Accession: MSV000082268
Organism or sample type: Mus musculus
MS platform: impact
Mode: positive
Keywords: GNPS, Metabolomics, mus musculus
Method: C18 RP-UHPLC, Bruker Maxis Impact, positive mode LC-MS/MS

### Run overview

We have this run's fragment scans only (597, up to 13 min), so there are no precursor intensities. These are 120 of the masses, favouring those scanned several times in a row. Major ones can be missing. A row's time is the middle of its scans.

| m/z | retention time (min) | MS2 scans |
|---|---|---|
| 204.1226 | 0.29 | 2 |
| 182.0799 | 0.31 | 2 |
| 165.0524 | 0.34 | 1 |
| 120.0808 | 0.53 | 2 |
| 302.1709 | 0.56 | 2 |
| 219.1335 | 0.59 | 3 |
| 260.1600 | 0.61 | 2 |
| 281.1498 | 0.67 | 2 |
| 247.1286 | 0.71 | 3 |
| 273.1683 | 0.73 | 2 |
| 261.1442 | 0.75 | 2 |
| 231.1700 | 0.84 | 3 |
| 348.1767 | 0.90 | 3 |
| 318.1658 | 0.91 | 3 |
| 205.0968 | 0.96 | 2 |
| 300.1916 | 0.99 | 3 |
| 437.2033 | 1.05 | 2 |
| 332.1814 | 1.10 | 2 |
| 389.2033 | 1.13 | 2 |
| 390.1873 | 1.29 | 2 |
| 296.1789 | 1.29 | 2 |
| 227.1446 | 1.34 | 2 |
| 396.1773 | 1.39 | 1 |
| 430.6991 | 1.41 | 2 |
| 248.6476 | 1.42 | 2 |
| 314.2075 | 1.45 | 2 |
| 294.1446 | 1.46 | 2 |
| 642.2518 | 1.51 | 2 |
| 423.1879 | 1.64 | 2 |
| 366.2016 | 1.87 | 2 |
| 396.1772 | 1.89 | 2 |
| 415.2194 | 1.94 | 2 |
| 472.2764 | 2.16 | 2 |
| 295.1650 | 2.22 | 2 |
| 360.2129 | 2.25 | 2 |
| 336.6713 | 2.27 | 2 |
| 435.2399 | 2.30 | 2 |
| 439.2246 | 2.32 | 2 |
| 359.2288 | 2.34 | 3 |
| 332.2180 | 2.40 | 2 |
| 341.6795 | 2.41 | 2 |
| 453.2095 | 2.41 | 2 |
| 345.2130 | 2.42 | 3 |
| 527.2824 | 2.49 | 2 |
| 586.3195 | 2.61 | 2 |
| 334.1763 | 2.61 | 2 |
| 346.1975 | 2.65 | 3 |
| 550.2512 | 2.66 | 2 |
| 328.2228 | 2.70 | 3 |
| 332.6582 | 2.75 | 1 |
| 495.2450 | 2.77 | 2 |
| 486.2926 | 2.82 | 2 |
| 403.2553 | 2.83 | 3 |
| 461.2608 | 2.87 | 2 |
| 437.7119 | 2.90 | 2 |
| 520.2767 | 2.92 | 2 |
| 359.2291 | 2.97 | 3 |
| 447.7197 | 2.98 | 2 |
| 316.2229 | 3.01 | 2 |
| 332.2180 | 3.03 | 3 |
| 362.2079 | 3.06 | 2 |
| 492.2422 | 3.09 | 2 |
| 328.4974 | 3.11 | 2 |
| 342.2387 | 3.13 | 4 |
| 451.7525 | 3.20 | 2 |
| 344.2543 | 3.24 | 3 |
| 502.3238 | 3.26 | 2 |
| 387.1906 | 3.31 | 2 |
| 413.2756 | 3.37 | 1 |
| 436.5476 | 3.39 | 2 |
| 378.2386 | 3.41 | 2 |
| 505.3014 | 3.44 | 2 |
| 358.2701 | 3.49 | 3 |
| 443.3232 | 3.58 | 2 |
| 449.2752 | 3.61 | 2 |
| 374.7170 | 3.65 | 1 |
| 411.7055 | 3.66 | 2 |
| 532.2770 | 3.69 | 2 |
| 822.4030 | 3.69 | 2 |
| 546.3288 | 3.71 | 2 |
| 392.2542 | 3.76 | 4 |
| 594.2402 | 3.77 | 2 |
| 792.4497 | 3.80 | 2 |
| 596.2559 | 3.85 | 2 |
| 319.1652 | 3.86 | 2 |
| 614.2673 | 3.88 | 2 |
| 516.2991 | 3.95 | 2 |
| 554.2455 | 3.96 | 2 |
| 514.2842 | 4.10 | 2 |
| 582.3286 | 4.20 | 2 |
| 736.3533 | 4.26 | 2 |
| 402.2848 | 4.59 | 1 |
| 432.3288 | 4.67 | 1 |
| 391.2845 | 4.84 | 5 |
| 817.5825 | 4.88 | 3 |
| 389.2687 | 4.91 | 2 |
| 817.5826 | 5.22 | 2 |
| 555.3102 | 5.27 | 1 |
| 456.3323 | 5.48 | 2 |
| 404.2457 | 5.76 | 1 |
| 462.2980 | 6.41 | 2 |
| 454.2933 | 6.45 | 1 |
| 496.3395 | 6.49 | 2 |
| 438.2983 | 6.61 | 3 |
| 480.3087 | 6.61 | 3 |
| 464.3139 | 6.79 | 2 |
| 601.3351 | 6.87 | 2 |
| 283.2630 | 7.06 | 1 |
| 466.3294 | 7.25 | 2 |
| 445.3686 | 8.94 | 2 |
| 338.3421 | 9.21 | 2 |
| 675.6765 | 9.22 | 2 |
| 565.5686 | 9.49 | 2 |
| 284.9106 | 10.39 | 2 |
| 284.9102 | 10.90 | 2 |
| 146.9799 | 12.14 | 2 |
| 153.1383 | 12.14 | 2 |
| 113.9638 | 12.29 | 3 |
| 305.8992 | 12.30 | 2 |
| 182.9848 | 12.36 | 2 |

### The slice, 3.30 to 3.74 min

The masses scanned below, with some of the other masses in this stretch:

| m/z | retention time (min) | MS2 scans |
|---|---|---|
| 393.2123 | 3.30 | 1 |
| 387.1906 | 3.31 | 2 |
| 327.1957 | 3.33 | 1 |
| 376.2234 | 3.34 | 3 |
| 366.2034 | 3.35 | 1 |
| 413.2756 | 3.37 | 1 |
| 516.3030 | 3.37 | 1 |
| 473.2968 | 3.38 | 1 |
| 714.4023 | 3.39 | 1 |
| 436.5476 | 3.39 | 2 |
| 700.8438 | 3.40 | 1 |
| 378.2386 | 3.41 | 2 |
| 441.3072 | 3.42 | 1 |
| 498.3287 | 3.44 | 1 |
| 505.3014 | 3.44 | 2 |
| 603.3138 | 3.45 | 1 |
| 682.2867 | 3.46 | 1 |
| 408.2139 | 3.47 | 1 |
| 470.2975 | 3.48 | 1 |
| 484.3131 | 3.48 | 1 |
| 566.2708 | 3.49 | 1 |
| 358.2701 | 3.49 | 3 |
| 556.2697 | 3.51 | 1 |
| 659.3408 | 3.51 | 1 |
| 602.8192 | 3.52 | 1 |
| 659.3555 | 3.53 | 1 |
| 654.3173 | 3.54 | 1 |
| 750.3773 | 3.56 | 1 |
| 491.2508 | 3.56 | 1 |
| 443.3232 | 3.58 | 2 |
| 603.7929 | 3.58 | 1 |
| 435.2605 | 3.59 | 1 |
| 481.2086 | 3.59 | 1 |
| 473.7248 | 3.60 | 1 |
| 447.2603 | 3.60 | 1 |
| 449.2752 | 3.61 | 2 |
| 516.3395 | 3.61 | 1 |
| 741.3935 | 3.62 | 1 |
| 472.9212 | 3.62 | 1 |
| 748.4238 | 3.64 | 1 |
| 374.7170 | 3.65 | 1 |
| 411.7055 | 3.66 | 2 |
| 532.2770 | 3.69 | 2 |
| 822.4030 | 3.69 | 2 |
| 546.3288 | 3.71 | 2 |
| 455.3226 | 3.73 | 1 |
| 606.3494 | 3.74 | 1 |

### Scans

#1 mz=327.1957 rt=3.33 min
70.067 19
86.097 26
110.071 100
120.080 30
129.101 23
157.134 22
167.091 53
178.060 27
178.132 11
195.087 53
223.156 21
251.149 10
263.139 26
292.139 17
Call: Fragments with one fitting formula: 167.091 C6H15O5+, 157.134 C8H17N2O+, 110.071 C5H8N3+. Commonly read as 110.071 (histidine immonium), though other structures fit.

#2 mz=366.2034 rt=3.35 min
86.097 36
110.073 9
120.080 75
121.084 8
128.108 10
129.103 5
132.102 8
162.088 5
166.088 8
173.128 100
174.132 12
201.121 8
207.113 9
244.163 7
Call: Tentatively Ser-Leu-Phe, CC(C)CC(NC(=O)C(N)CO)C(=O)NC(Cc1ccccc1)C(=O)O or a related isomer (C18H27N3O5, [M+H]+).
Possible structures for C18H27N3O5 [M+H]+ (probability): Ser-Leu-Phe, CC(C)CC(NC(=O)C(N)CO)C(=O)NC(Cc1ccccc1)C(=O)O (26%) | Ser-Ile-Phe, CCC(C)C(NC(=O)C(N)CO)C(=O)NC(Cc1ccccc1)C(=O)O (7%) | other (67%)
Annotated peaks: 128.108 C7H14NO+ | 129.103 C6H13N2O+ | 132.102 C6H14NO2+ | 173.128 C8H17N2O2+ | 207.113 C11H15N2O2+

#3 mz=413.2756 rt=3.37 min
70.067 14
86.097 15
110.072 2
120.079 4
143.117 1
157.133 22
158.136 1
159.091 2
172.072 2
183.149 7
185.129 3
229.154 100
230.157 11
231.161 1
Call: Likely formula C20H36N4O5 ([M+H]+, ion C20H37N4O5+).
Annotated peaks: 157.133 C8H17N2O+ | 183.149 C10H19N2O+ | 229.154 C11H21N2O3+

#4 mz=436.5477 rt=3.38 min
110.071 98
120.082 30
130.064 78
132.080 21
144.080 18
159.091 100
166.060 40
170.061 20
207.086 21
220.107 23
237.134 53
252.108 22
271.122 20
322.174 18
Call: Fragments with one fitting formula: 166.060 C7H8N3O2+, 159.091 C10H11N2+, 144.080 C10H10N+, 110.071 C5H8N3+. Commonly read as 159.091 (tryptophan immonium), 110.071 (histidine immonium), though other structures fit.

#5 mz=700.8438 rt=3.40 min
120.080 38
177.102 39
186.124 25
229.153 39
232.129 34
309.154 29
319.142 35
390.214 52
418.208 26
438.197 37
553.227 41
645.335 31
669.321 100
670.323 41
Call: Unassigned.

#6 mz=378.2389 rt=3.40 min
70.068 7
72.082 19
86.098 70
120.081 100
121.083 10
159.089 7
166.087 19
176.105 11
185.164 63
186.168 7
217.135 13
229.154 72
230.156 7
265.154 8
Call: Likely formula C20H31N3O4 ([M+H]+, ion C20H32N3O4+). Likely class: Polypeptides. A better scan would help confirm this.
Possible structures for C20H31N3O4 [M+H]+ (probability): Val-Leu-Phe, CC(C)CC(NC(=O)C(N)C(C)C)C(=O)NC(Cc1ccccc1)C(=O)O (17%) | Val-Ile-Phe, CCC(C)C(NC(=O)C(N)C(C)C)C(=O)NC(Cc1ccccc1)C(=O)O (7%) | other (76%)
Annotated peaks: 72.082 C4H10N+ | 185.164 C10H21N2O+ | 229.154 C11H21N2O3+ | 265.154 C14H21N2O3+

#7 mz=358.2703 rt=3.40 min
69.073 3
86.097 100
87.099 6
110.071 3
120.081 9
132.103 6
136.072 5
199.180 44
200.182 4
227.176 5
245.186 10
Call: Composition C18H36N3O4+; not identified further. A better scan would help confirm this.

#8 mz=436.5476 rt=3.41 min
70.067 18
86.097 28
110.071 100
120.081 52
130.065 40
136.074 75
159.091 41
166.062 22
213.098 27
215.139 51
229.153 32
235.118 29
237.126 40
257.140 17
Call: Fragments with one fitting formula: 159.091 C10H11N2+, 130.065 C9H8N+, 110.071 C5H8N3+. Commonly read as 159.091 (tryptophan immonium), 130.065 (indole methylene), 110.071 (histidine immonium), though other structures fit.

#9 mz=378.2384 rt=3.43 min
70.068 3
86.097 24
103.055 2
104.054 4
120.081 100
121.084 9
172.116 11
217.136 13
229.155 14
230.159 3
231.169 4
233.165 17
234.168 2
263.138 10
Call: Tentatively Phe-Leu-Val, CC(C)CC(NC(=O)C(N)Cc1ccccc1)C(=O)NC(C(=O)O)C(C)C or a related isomer (C20H31N3O4, [M+H]+).
Annotated peaks: 86.097 C5H12N+ | 229.155 C11H21N2O3+ | 233.165 C14H21N2O+ | 263.138 C14H19N2O3+

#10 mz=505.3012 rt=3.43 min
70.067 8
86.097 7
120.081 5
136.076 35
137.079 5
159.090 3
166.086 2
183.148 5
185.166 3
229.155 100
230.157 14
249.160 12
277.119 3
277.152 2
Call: Tentatively CCC(C)C(NC(=O)C1CCCN1C(=O)C(NC(=O)C(N)Cc1ccc(O)cc1)C(C)CC)C(=O)O or a related isomer (C26H40N4O6, [M+H]+).
Annotated peaks: 136.076 C8H10NO+ | 183.148 C10H19N2O+ | 229.155 C11H21N2O3+ | 249.160 C14H21N2O2+

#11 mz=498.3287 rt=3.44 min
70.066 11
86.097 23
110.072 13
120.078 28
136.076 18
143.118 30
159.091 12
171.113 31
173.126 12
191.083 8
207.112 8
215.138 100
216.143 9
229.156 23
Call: Best ion formula, uncertain: C24H44N5O6+.
Annotated peaks: 70.066 C4H8N+ | 110.072 C5H8N3+ | 136.076 C8H10NO+ | 143.118 C7H15N2O+ | 159.091 C10H11N2+ | 171.113 C8H15N2O2+ | 207.112 C11H15N2O2+ | 215.138 C10H19N2O3+

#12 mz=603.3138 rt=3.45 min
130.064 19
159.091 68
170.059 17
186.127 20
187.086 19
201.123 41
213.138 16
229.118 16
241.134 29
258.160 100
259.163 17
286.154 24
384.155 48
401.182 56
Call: Likely formula C29H42N6O8 ([M+H]+, ion C29H43N6O8+).
Possible structures for C29H42N6O8 [M+H]+ (probability): CCC(C)C(NC(=O)C(CC(=O)O)NC(=O)C(NC(=O)C(N)Cc1c[nH]c2ccccc12)C(C)C)C(=O)NC(C)C(=O)O (in silico) (8%) | CC(C)CC(NC(=O)C(CC(=O)O)NC(=O)C(NC(=O)C(N)Cc1c[nH]c2ccccc12)C(C)C)C(=O)NC(C)C(=O)O (in silico) (7%) | other (85%)
Annotated peaks: 130.064 C9H8N+ | 159.091 C10H11N2+ | 170.059 C11H8NO+ | 186.127 C13H16N+ | 187.086 C11H11N2O+ | 201.123 C9H17N2O3+ | 213.138 C14H17N2+ | 229.118 C10H17N2O4+ | 241.134 C15H17N2O+ | 258.160 C15H20N3O+ | 286.154 C16H20N3O2+ | 384.155 C20H22N3O5+ | 401.182 C20H25N4O5+

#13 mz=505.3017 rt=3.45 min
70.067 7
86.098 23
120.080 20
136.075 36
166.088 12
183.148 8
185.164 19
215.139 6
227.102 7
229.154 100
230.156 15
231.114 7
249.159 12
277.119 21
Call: Likely formula C26H40N4O6 ([M+H]+, ion C26H41N4O6+).
Possible structures for C26H40N4O6 [M+H]+ (probability): CCC(C)C(NC(=O)C1CCCN1C(=O)C(NC(=O)C(N)Cc1ccc(O)cc1)C(C)CC)C(=O)O (20%) | CCC(C)C(N)C(=O)NC(Cc1ccc(O)cc1)C(=O)N1CCCC1C(=O)NC(C(=O)O)C(C)CC (in silico) (3%) | other (77%)
Annotated peaks: 136.075 C8H10NO+ | 185.164 C10H21N2O+ | 215.139 C10H19N2O3+ | 227.102 C10H15N2O4+ | 229.154 C11H21N2O3+ | 249.159 C14H21N2O2+ | 277.119 C14H17N2O4+

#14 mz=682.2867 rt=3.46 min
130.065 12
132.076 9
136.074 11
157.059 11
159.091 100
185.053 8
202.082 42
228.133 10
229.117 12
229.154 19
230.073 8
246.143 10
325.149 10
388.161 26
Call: Fragments with one fitting formula: 159.091 C10H11N2+, 130.065 C9H8N+. Commonly read as 159.091 (tryptophan immonium), though other structures fit.

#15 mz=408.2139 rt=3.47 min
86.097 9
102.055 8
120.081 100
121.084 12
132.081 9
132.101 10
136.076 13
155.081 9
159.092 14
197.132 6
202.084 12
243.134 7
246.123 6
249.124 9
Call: Tentatively Phe-Ile-Glu, CCC(C)C(NC(=O)C(N)Cc1ccccc1)C(=O)NC(CCC(=O)O)C(=O)O or a related isomer (C20H29N3O6, [M+H]+).
Annotated peaks: 86.097 C5H12N+ | 102.055 C4H8NO2+ | 132.081 C9H10N+ | 132.101 C6H14NO2+ | 136.076 C8H10NO+ | 155.081 C7H11N2O2+ | 159.092 C10H11N2+ | 197.132 C15H17+ | 243.134 C11H19N2O4+ | 246.123 C13H16N3O2+ | 249.124 C13H17N2O3+

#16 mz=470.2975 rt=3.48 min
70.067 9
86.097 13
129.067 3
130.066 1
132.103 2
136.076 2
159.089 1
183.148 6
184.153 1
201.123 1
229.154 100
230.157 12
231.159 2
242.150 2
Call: Composition C22H40N5O6+; not identified further.
Annotated peaks: 183.148 C10H19N2O+ | 229.154 C11H21N2O3+

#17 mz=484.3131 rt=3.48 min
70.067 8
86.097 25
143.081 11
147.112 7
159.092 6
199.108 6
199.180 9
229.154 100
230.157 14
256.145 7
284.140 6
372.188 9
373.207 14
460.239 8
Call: Likely formula C23H41N5O6 ([M+H]+, ion C23H42N5O6+).
Annotated peaks: 86.097 C5H12N+ | 143.081 C6H11N2O2+ | 147.112 C6H15N2O2+ | 159.092 C10H11N2+ | 199.108 C9H15N2O3+ | 199.180 C11H23N2O+ | 229.154 C11H21N2O3+ | 372.188 C15H26N5O6+ | 373.207 C16H29N4O6+

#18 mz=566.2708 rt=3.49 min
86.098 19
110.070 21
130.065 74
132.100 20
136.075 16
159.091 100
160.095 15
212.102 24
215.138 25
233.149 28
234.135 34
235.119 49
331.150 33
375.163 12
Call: Fragments with one fitting formula: 159.091 C10H11N2+, 130.065 C9H8N+. Commonly read as 159.091 (tryptophan immonium), 130.065 (indole methylene), though other structures fit.

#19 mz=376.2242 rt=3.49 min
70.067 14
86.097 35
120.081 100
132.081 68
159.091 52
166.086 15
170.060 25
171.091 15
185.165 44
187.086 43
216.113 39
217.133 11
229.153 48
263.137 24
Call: Likely formula C20H29N3O4 ([M+H]+, ion C20H30N3O4+).
Annotated peaks: 86.097 C5H12N+ | 132.081 C9H10N+ | 159.091 C10H11N2+ | 166.086 C9H12NO2+ | 170.060 C11H8NO+ | 171.091 C11H11N2+ | 185.165 C10H21N2O+ | 187.086 C11H11N2O+ | 216.113 C12H14N3O+ | 217.133 C13H17N2O+

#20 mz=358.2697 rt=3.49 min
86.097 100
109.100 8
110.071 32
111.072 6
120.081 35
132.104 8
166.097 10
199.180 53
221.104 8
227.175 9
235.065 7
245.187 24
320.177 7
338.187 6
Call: Composition C18H36N3O4+; not identified further. A better scan would help confirm this.

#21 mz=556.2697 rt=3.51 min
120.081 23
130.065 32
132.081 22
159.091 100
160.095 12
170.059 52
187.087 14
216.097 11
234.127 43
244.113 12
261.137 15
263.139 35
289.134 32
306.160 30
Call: Fragments with one fitting formula: 159.091 C10H11N2+, 132.081 C9H10N+, 130.065 C9H8N+. Commonly read as 159.091 (tryptophan immonium), 130.065 (indole methylene), though other structures fit.

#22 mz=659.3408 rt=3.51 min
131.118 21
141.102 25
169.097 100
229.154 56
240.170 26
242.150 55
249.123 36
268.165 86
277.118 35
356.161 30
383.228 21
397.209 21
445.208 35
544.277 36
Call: Likely formula C32H46N6O9 ([M+H]+, ion C32H47N6O9+).
Possible structures for C32H46N6O9 [M+H]+ (probability): CC(NC(=O)C1CCCN1C(=O)C(Cc1ccccc1)NC(=O)C(N)CCC(=O)O)C(=O)NC(C(=O)N1CCCC1C(=O)O)C(C)C (in silico) (22%) | other (78%)
Annotated peaks: 131.118 C6H15N2O+ | 141.102 C7H13N2O+ | 169.097 C8H13N2O2+ | 229.154 C11H21N2O3+ | 240.170 C12H22N3O2+ | 242.150 C11H20N3O3+ | 249.123 C13H17N2O3+ | 268.165 C13H22N3O3+ | 356.161 C19H22N3O4+ | 397.209 C18H29N4O6+ | 445.208 C22H29N4O6+

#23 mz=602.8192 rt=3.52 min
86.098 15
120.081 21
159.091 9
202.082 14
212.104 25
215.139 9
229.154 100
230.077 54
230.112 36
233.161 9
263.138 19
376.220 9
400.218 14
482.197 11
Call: Fragments with one fitting formula: 159.091 C10H11N2+.

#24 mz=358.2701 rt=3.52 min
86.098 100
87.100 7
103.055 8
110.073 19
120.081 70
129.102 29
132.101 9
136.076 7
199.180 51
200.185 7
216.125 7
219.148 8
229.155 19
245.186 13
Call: Composition C18H36N3O4+; not identified further.
Annotated peaks: 103.055 C8H7+ | 129.102 C6H13N2O+ | 132.101 C6H14NO2+ | 136.076 C8H10NO+ | 199.180 C11H23N2O+ | 229.155 C11H21N2O3+ | 245.186 C12H25N2O3+

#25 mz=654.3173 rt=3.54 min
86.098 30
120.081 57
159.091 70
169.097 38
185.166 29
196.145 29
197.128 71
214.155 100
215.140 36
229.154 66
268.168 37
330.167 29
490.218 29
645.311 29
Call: Fragments with one fitting formula: 169.097 C8H13N2O2+.

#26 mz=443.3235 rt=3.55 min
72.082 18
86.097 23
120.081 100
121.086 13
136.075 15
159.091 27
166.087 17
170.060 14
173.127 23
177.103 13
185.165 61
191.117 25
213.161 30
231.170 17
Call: Best ion formula, uncertain: C22H43N4O5+.
Annotated peaks: 86.097 C5H12N+ | 136.075 C8H10NO+ | 159.091 C10H11N2+ | 166.087 C9H12NO2+ | 170.060 C11H8NO+ | 177.103 C10H13N2O+ | 185.165 C10H21N2O+ | 191.117 C11H15N2O+ | 231.170 C11H23N2O3+

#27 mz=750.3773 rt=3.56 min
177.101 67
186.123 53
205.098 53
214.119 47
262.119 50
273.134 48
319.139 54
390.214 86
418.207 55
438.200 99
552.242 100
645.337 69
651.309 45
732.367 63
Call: Precursor loses H2O to 732.367.

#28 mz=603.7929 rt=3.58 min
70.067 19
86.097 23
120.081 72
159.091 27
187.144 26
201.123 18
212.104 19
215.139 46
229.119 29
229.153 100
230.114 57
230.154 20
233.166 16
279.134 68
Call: Fragments with one fitting formula: 86.097 C5H12N+. Commonly read as 86.097 (leucine or isoleucine immonium), though other structures fit.

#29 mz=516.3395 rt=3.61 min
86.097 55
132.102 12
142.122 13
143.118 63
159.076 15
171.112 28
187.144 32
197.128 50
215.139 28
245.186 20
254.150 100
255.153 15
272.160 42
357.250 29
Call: Likely formula C24H45N5O7 ([M+H]+, ion C24H46N5O7+).
Annotated peaks: 86.097 C5H12N+ | 132.102 C6H14NO2+ | 142.122 C8H16NO+ | 143.118 C7H15N2O+ | 159.076 C6H11N2O3+ | 171.112 C8H15N2O2+ | 187.144 C9H19N2O2+ | 197.128 C10H17N2O2+ | 215.139 C10H19N2O3+ | 245.186 C12H25N2O3+ | 254.150 C12H20N3O3+ | 272.160 C12H22N3O4+ | 357.250 C17H33N4O4+

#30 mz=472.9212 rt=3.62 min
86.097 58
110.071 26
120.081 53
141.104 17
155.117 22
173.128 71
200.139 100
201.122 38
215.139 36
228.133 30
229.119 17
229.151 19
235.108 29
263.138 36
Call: Fragments with one fitting formula: 110.071 C5H8N3+. Commonly read as 110.071 (histidine immonium), though other structures fit.

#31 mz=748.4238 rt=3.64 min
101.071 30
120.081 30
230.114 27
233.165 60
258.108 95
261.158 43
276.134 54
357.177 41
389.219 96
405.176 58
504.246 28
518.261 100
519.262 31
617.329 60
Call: Likely formula C36H57N7O10 ([M+H]+, ion C36H58N7O10+).
Annotated peaks: 101.071 C4H9N2O+ | 233.165 C14H21N2O+ | 258.108 C10H16N3O5+ | 276.134 C14H18N3O3+ | 357.177 C15H25N4O6+ | 389.219 C20H29N4O4+ | 504.246 C24H34N5O7+ | 518.261 C25H36N5O7+

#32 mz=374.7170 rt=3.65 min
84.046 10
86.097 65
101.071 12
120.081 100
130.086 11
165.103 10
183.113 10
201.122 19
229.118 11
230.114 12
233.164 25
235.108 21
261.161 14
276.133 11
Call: Fragments with one fitting formula: 130.086 C6H12NO2+, 101.071 C4H9N2O+.

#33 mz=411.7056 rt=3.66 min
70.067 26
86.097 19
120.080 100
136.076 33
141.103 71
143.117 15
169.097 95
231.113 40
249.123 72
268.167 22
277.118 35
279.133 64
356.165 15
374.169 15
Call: Fragments with one fitting formula: 169.097 C8H13N2O2+, 141.103 C7H13N2O+, 136.076 C8H10NO+. Commonly read as 136.076 (tyrosine immonium), though other structures fit.

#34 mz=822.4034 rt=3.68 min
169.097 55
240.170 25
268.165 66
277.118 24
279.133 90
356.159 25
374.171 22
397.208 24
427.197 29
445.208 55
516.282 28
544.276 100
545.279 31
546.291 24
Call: Likely formula C41H55N7O11 ([M+H]+, ion C41H56N7O11+).
Annotated peaks: 169.097 C8H13N2O2+ | 240.170 C12H22N3O2+ | 268.165 C13H22N3O3+ | 277.118 C14H17N2O4+ | 279.133 C14H19N2O4+ | 356.159 C19H22N3O4+ | 397.208 C18H29N4O6+ | 445.208 C22H29N4O6+

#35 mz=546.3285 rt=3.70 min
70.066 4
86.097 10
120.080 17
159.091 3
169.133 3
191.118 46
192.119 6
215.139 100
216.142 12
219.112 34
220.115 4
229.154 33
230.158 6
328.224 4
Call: Likely formula C28H43N5O6 ([M+H]+, ion C28H44N5O6+). Likely class: Polypeptides.
Annotated peaks: 86.097 C5H12N+ | 191.118 C11H15N2O+ | 215.139 C10H19N2O3+ | 219.112 C12H15N2O2+ | 229.154 C11H21N2O3+

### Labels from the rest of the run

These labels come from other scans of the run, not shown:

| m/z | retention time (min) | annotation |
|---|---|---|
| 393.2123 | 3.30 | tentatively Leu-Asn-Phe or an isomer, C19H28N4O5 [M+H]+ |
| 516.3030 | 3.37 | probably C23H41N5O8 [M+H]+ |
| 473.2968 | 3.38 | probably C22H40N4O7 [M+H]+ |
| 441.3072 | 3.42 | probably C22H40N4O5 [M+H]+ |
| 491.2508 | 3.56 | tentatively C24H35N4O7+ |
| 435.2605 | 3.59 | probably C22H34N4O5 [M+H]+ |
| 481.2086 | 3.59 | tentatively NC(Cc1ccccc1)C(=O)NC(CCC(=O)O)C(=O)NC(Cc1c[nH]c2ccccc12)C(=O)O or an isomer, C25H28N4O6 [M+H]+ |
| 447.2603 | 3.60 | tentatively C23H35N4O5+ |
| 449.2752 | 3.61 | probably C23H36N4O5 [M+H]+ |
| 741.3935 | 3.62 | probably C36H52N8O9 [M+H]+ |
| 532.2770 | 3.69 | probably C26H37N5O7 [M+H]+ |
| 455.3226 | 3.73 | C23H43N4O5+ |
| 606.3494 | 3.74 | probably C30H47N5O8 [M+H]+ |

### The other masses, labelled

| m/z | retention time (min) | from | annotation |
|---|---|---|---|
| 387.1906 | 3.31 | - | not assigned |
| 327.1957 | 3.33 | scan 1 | not assigned |
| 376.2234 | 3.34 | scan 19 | probably C20H29N3O4 [M+H]+ |
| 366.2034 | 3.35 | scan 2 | tentatively Ser-Leu-Phe or an isomer, C18H27N3O5 [M+H]+ |
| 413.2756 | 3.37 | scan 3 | probably C20H36N4O5 [M+H]+ |
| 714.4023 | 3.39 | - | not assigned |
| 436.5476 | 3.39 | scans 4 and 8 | not assigned |
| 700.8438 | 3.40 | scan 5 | not assigned |
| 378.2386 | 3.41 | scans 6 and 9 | tentatively Phe-Leu-Val or an isomer, C20H31N3O4 [M+H]+ |
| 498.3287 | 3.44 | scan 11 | tentatively C24H44N5O6+ |
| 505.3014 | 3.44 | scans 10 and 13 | tentatively CCC(C)C(NC(=O)C1CCCN1C(=O)C(NC(=O)C(N)Cc1ccc(O)cc1)C(C)CC)C(=O)O or an isomer, C26H40N4O6 [M+H]+ |
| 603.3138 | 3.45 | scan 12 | probably C29H42N6O8 [M+H]+ |
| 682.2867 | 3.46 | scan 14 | not assigned |
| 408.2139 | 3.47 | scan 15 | tentatively Phe-Ile-Glu or an isomer, C20H29N3O6 [M+H]+ |
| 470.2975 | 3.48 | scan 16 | C22H40N5O6+ |
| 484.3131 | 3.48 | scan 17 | probably C23H41N5O6 [M+H]+ |
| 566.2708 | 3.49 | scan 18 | not assigned |
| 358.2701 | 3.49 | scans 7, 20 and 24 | probably C18H36N3O4+ |
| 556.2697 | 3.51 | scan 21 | not assigned |
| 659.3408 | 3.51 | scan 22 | probably C32H46N6O9 [M+H]+ |
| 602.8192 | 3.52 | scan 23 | not assigned |
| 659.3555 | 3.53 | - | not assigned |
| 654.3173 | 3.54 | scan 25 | not assigned |
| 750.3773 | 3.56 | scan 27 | not assigned |
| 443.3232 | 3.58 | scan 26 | tentatively C22H43N4O5+ |
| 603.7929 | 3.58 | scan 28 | not assigned |
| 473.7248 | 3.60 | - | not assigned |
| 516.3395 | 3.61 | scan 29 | probably C24H45N5O7 [M+H]+ |
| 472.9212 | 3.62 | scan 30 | not assigned |
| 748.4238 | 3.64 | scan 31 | probably C36H57N7O10 [M+H]+ |
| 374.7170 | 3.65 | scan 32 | not assigned |
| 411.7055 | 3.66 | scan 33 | not assigned |
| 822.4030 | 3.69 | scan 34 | probably C41H55N7O11 [M+H]+ |
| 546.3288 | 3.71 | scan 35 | probably C28H43N5O6 [M+H]+ |